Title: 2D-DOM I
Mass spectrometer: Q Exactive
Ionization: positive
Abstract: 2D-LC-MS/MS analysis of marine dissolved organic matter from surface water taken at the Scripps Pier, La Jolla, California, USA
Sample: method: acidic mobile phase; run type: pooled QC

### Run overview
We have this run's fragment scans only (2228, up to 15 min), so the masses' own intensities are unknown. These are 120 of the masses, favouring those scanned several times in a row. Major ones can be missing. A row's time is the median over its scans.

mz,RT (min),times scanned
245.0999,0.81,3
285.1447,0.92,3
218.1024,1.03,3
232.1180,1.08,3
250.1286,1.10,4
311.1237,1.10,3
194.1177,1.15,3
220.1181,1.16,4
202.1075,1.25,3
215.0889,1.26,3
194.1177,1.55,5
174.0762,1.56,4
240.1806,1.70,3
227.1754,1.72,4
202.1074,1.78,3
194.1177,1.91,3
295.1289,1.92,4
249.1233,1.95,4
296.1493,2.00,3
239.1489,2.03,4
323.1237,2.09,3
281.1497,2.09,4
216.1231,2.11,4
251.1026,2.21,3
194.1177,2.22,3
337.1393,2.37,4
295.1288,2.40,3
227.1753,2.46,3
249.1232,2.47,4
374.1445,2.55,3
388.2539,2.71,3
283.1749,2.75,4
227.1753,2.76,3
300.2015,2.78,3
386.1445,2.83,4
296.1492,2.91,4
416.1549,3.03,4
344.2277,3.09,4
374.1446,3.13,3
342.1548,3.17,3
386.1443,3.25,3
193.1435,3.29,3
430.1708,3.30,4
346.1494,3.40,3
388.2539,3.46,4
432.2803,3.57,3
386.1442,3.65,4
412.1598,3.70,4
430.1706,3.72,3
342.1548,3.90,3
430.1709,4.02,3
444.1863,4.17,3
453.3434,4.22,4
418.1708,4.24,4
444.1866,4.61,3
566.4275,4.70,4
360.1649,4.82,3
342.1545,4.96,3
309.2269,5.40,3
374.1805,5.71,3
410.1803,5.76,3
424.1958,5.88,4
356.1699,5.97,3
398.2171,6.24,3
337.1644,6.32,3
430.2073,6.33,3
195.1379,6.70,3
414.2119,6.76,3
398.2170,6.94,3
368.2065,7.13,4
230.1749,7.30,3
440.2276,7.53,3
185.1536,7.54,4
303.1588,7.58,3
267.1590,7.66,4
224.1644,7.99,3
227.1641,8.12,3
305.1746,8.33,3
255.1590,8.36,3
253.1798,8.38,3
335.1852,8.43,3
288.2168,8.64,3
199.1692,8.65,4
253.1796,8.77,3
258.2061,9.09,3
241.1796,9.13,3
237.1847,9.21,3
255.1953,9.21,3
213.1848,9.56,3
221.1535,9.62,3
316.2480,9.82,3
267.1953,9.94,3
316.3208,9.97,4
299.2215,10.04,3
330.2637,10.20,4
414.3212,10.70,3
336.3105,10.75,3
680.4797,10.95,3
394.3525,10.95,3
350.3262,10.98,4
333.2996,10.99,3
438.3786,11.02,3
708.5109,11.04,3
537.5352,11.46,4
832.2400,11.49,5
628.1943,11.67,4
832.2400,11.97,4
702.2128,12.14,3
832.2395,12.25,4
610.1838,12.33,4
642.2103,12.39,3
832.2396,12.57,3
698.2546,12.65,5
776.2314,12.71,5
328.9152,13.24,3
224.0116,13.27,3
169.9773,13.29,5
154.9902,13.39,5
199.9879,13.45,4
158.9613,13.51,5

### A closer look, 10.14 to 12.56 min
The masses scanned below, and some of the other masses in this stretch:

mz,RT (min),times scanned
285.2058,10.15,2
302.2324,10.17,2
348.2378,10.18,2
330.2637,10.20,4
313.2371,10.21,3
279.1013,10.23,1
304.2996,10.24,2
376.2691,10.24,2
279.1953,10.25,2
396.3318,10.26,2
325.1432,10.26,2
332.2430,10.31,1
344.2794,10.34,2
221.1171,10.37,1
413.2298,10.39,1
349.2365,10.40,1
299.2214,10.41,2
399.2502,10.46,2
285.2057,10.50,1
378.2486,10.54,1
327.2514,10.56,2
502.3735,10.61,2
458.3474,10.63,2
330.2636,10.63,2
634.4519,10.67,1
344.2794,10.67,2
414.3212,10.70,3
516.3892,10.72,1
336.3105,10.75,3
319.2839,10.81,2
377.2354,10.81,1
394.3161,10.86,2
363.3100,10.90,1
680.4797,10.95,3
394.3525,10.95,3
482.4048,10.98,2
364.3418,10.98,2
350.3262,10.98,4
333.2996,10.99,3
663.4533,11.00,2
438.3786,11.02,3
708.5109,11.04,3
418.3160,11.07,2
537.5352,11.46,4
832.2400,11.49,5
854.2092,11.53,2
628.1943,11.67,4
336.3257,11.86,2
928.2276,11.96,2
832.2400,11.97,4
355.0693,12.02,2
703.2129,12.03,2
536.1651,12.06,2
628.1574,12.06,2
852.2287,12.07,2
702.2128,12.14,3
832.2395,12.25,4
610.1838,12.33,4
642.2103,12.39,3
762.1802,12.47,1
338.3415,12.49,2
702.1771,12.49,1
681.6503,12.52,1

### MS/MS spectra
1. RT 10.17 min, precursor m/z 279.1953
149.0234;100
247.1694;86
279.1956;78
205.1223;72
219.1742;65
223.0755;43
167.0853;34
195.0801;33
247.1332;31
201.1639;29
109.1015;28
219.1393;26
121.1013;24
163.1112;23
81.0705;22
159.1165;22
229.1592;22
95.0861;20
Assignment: Losses from the precursor: CH4O to 247.1694, C2H4O2 to 219.1742. Composition C17H27O3+; not identified further.

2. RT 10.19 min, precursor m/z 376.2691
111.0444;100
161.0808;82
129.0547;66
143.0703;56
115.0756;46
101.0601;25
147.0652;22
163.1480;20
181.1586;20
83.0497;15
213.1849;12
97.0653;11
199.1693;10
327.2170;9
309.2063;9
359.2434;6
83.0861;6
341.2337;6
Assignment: Ion C19H38NO6+, likely [M+NH4]+ of C19H34O6; structure open.

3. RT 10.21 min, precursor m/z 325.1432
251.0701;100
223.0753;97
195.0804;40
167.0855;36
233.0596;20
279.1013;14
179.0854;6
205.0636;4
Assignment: Composition C20H21O4+; not identified further.

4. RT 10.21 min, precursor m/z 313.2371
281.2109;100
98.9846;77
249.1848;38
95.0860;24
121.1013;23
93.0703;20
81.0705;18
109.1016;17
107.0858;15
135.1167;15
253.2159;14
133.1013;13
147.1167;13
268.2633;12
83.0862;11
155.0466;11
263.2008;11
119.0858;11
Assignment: Composition C18H33O4+; not identified further.

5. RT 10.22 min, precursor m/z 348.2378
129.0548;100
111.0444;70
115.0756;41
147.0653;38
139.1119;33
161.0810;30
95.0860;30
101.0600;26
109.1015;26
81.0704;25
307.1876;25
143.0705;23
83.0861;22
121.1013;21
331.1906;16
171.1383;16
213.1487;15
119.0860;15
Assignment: Ion C17H34NO6+, likely [M+NH4]+ of C17H30O6; structure open.

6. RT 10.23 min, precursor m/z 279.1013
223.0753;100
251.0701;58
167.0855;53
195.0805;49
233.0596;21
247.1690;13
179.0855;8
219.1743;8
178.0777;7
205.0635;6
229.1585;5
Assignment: Best ion formula, uncertain: C18H15O3+.

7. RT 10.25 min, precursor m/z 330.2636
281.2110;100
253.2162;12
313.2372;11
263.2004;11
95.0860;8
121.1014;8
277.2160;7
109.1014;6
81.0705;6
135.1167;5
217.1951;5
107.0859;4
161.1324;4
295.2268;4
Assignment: Ion C18H36NO4+, likely [M+NH4]+ of C18H32O4; structure open.

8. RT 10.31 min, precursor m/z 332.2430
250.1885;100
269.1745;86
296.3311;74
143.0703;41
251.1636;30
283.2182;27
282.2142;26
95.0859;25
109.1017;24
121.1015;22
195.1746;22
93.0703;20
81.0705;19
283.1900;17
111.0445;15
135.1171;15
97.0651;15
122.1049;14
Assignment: Composition C17H34NO5+; not identified further. A better scan would help confirm this.

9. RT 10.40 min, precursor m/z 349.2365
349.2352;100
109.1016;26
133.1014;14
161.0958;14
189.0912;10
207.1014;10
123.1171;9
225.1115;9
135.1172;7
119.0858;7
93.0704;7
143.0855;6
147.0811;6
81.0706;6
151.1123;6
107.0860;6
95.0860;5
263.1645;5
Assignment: Small ions: 135.1172 C10H15+, 133.1014 C10H13+, 123.1171 C9H15+, 119.0858 C9H11+, 109.1016 C8H13+. Formula: undetermined. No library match.

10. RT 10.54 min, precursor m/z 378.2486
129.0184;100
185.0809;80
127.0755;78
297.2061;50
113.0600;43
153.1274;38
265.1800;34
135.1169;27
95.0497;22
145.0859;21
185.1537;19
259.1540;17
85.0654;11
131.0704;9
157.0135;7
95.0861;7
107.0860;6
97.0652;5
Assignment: [M+NH4]+ of C18H32O7; a weak lead is Tributyl citrate, CCCCOC(=O)CC(O)(CC(=O)OCCCC)C(=O)OCCCC or something close to it.

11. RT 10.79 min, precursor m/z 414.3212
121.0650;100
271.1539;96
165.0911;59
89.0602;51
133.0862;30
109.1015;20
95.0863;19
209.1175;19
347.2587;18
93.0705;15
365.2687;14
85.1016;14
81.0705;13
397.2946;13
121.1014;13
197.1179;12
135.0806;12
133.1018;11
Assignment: Composition C23H44NO5+; not identified further.

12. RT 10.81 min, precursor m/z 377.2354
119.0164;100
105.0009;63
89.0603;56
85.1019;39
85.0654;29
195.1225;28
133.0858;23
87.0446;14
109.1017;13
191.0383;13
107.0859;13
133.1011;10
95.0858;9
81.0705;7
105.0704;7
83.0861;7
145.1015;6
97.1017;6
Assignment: Ion C19H37O5S+, likely [M+H]+ of C19H36O5S; structure open. A better scan would help confirm this.

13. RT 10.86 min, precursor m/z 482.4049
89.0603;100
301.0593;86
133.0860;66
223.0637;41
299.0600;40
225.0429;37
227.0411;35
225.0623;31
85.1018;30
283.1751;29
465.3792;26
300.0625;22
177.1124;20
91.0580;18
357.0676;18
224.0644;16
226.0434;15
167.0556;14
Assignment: Losses from the precursor: NH3 to 465.3792. Ion C25H56NO7+, likely [M+NH4]+ of C25H52O7; structure open.

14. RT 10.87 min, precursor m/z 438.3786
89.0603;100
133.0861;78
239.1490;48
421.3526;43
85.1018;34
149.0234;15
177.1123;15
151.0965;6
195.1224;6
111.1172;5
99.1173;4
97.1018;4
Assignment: Ion C23H52NO6+, likely [M+NH4]+ of C23H48O6; structure open. Class: Organooxygen compounds.

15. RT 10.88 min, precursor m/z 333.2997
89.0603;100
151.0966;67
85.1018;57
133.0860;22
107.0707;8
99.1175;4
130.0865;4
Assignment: Composition C19H41O4+; not identified further.

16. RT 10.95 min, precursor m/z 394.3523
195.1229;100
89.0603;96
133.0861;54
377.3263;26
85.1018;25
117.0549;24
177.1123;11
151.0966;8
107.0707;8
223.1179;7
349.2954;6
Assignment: Ion C21H48NO5+, likely [M+NH4]+ of C21H44O5; structure open.
Ranked candidates for C21H44O5 [M+NH4]+: 13% 2-[2-[2-(2-tridecoxyethoxy)ethoxy]ethoxy]ethanol, CCCCCCCCCCCCCOCCOCCOCCOCCO; 6% 2-[2-[2-(2-tridecan-7-yloxyethoxy)ethoxy]ethoxy]ethanol, CCCCCCC(CCCCCC)OCCOCCOCCOCCO; 4% CCCCCCCCCCCC(C)OCCOCCOCCOCCO (in silico); 77% none of these

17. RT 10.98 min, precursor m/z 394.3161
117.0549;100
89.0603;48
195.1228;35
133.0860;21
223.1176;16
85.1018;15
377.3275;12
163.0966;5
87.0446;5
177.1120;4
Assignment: Ion C20H44NO6+, likely [M+NH4]+ of C20H40O6; structure open.
Ranked candidates for C20H40O6 [M+NH4]+: 12% CCCCCCCCCCCOCCOCCOCCOCC(=O)OC (in silico); 88% none of these

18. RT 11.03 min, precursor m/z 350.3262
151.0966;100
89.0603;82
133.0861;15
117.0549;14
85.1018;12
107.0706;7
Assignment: Ion C19H44NO4+, likely [M+NH4]+ of C19H40O4; structure open. Class: Organooxygen compounds.
Ranked candidates for C19H40O4 [M+NH4]+: 48% 2-[2-(2-tridecoxyethoxy)ethoxy]ethanol, CCCCCCCCCCCCCOCCOCCOCCO; 52% none of these

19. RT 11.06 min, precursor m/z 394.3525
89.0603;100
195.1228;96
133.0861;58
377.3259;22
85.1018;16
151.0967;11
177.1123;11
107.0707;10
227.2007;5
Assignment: Ion C21H48NO5+, likely [M+NH4]+ of C21H44O5; structure open.
Ranked candidates for C21H44O5 [M+NH4]+: 13% 2-[2-[2-(2-tridecoxyethoxy)ethoxy]ethoxy]ethanol, CCCCCCCCCCCCCOCCOCCOCCOCCO; 6% 2-[2-[2-(2-tridecan-7-yloxyethoxy)ethoxy]ethoxy]ethanol, CCCCCCC(CCCCCC)OCCOCCOCCOCCO; 4% CCCCCCCCCCCC(C)OCCOCCOCCOCCO (in silico); 77% none of these

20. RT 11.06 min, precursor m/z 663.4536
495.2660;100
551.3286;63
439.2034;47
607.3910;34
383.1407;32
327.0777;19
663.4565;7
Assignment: Tris(2,4-di-tert-butylphenyl)phosphate, C42H63O4P, [M+H]+, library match (level 2). SMILES CC(C)(C)c1ccc(OP(=O)(Oc2ccc(C(C)(C)C)cc2C(C)(C)C)Oc2ccc(C(C)(C)C)cc2C(C)(C)C)c(C(C)(C)C)c1

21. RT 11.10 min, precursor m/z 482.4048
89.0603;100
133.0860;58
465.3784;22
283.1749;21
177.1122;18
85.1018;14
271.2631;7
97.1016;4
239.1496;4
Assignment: Ion C25H56NO7+, likely [M+NH4]+ of C25H52O7; structure open.

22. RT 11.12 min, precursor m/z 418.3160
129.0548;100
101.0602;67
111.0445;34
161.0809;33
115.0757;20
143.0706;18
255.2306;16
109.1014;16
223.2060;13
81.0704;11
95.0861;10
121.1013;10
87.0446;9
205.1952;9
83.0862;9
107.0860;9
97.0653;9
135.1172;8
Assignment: Ion C22H44NO6+, likely [M+NH4]+ of C22H40O6; structure open.

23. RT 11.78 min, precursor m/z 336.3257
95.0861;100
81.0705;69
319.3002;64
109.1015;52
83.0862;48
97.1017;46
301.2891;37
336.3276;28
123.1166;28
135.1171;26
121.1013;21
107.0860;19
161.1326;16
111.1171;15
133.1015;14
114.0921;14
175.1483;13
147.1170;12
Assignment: Ion C22H42NO+, likely [M+H]+ of C22H41NO; structure open.

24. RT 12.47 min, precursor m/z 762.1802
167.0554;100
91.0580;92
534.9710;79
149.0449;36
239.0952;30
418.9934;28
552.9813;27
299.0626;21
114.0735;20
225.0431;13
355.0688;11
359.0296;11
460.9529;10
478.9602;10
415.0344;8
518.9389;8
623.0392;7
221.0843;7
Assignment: Likely siloxane background ion. A better scan would help confirm this.

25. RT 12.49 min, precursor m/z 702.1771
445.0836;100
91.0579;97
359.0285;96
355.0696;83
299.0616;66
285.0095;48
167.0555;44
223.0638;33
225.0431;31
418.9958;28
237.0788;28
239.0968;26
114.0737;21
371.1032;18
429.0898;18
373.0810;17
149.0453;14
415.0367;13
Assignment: Likely siloxane background ion.

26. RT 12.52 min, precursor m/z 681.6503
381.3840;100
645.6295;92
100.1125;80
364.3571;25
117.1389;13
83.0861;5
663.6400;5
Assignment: Losses from the precursor: 2 H2O to 645.6295. [M+H]+ of C42H84N2O4; a weak lead is CCCCCCC(O)CCCCCCCCCCC(=O)NCCCCCCNC(=O)CCCCCCCCCCC(O)CCCCCC or something close to it.

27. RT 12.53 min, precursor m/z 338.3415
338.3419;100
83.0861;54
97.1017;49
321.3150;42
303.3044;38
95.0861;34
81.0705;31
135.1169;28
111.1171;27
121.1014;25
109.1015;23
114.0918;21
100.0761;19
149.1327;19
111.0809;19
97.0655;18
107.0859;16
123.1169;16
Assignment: Composition C22H44NO+; not identified further. Possibly formed in the source.

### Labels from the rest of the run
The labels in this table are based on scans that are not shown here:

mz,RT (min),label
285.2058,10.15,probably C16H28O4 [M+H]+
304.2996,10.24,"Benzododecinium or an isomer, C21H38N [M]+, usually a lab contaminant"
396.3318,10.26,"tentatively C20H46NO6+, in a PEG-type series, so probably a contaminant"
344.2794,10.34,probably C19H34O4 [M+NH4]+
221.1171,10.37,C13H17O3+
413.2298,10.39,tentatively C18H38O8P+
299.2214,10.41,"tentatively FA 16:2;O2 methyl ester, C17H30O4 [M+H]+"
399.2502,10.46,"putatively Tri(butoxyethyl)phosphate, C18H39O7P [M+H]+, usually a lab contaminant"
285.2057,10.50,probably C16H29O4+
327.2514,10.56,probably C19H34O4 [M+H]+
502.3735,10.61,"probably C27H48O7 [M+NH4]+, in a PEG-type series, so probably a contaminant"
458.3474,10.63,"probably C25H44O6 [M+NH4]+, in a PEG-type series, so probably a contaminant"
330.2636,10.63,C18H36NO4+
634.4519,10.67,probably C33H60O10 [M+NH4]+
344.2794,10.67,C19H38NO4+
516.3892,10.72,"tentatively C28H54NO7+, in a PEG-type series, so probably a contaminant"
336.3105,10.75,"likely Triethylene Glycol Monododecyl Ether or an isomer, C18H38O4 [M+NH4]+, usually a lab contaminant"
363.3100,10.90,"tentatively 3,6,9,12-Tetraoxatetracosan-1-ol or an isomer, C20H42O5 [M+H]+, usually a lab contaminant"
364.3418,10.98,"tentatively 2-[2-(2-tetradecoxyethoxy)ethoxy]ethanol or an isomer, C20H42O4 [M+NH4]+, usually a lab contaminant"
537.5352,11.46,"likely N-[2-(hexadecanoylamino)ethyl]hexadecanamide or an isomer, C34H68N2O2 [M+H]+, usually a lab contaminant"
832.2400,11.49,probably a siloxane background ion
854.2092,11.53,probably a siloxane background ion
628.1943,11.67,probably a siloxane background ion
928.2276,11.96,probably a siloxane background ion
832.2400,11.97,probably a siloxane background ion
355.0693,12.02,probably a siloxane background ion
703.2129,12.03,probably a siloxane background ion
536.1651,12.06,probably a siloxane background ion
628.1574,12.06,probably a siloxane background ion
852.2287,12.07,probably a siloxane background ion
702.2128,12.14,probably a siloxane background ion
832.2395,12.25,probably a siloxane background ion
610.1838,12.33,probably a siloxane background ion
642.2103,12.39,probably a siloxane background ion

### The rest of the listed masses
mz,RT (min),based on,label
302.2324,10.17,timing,probably [M+NH4]+ of the molecule that gives 285.2058 (C16H28O4)
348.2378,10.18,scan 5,probably C17H30O6 [M+NH4]+
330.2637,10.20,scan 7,probably C18H32O4 [M+NH4]+
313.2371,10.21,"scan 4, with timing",probably [M+H]+ of the molecule that gives 330.2637 (C18H32O4)
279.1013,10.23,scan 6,tentatively C18H15O3+
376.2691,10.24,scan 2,probably C19H34O6 [M+NH4]+
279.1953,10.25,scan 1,C17H27O3+
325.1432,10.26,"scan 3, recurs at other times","C20H21O4+ (perhaps background, or a peak's tail)"
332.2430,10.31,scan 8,probably C17H34NO5+
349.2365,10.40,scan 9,unknown
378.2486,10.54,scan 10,"tentatively Tributyl citrate or an isomer, C18H32O7 [M+NH4]+, usually a lab contaminant"
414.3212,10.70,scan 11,"C23H44NO5+, in a PEG-type series, so probably a contaminant"
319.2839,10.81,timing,"probably [M+H]+ of the molecule that gives 336.3105 (likely Triethylene Glycol Monododecyl Ether or an isomer), usually a lab contaminant"
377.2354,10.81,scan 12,probably C19H36O5S [M+H]+
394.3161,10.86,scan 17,probably C20H40O6 [M+NH4]+
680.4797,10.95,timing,"probably [M+NH4]+ of the molecule that gives 663.4533 (putatively Tris(2,4-di-tert-butylphenyl)phosphate), usually a lab contaminant"
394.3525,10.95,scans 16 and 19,"probably C21H44O5 [M+NH4]+, in a PEG-type series, so probably a contaminant"
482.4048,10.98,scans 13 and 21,"probably C25H52O7 [M+NH4]+, in a PEG-type series, so probably a contaminant"
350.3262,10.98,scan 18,"probably C19H40O4 [M+NH4]+, in a PEG-type series, so probably a contaminant"
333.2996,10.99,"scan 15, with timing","probably [M+H]+ of the molecule that gives 350.3262 (C19H40O4), in a PEG-type series, so probably a contaminant"
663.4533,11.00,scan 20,"putatively Tris(2,4-di-tert-butylphenyl)phosphate, C42H63O4P [M+H]+, usually a lab contaminant"
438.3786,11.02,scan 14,"probably C23H48O6 [M+NH4]+, in a PEG-type series, so probably a contaminant"
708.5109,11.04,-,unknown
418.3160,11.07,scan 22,probably C22H40O6 [M+NH4]+
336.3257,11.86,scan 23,probably C22H41NO [M+H]+
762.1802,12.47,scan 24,probably a siloxane background ion
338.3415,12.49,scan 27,C22H44NO+
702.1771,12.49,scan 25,probably a siloxane background ion
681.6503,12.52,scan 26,"tentatively CCCCCCC(O)CCCCCCCCCCC(=O)NCCCCCCNC(=O)CCCCCCCCCCC(O)CCCCCC or an isomer, C42H84N2O4 [M+H]+, usually a lab contaminant"

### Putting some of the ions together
- At 10.15 min, 2 masses probably come from one molecule, C16H28O4: 285.2058 [M+H]+ and 302.2324 [M+NH4]+.
- At 10.20 min, 2 masses probably come from one molecule, C18H32O4: 330.2637 [M+NH4]+ and 313.2371 [M+H]+.
- At 10.75 min, 2 masses probably come from one molecule, likely Triethylene Glycol Monododecyl Ether or an isomer (C18H38O4), usually a lab contaminant: 336.3105 [M+NH4]+ and 319.2839 [M+H]+.
- At 10.98 min, 2 masses probably come from one molecule, C19H40O4, in a PEG-type series, so probably a contaminant: 350.3262 [M+NH4]+ and 333.2996 [M+H]+.
- At 11.00 min, 2 masses probably come from one molecule, putatively Tris(2,4-di-tert-butylphenyl)phosphate (C42H63O4P), usually a lab contaminant: 663.4533 [M+H]+ and 680.4797 [M+NH4]+.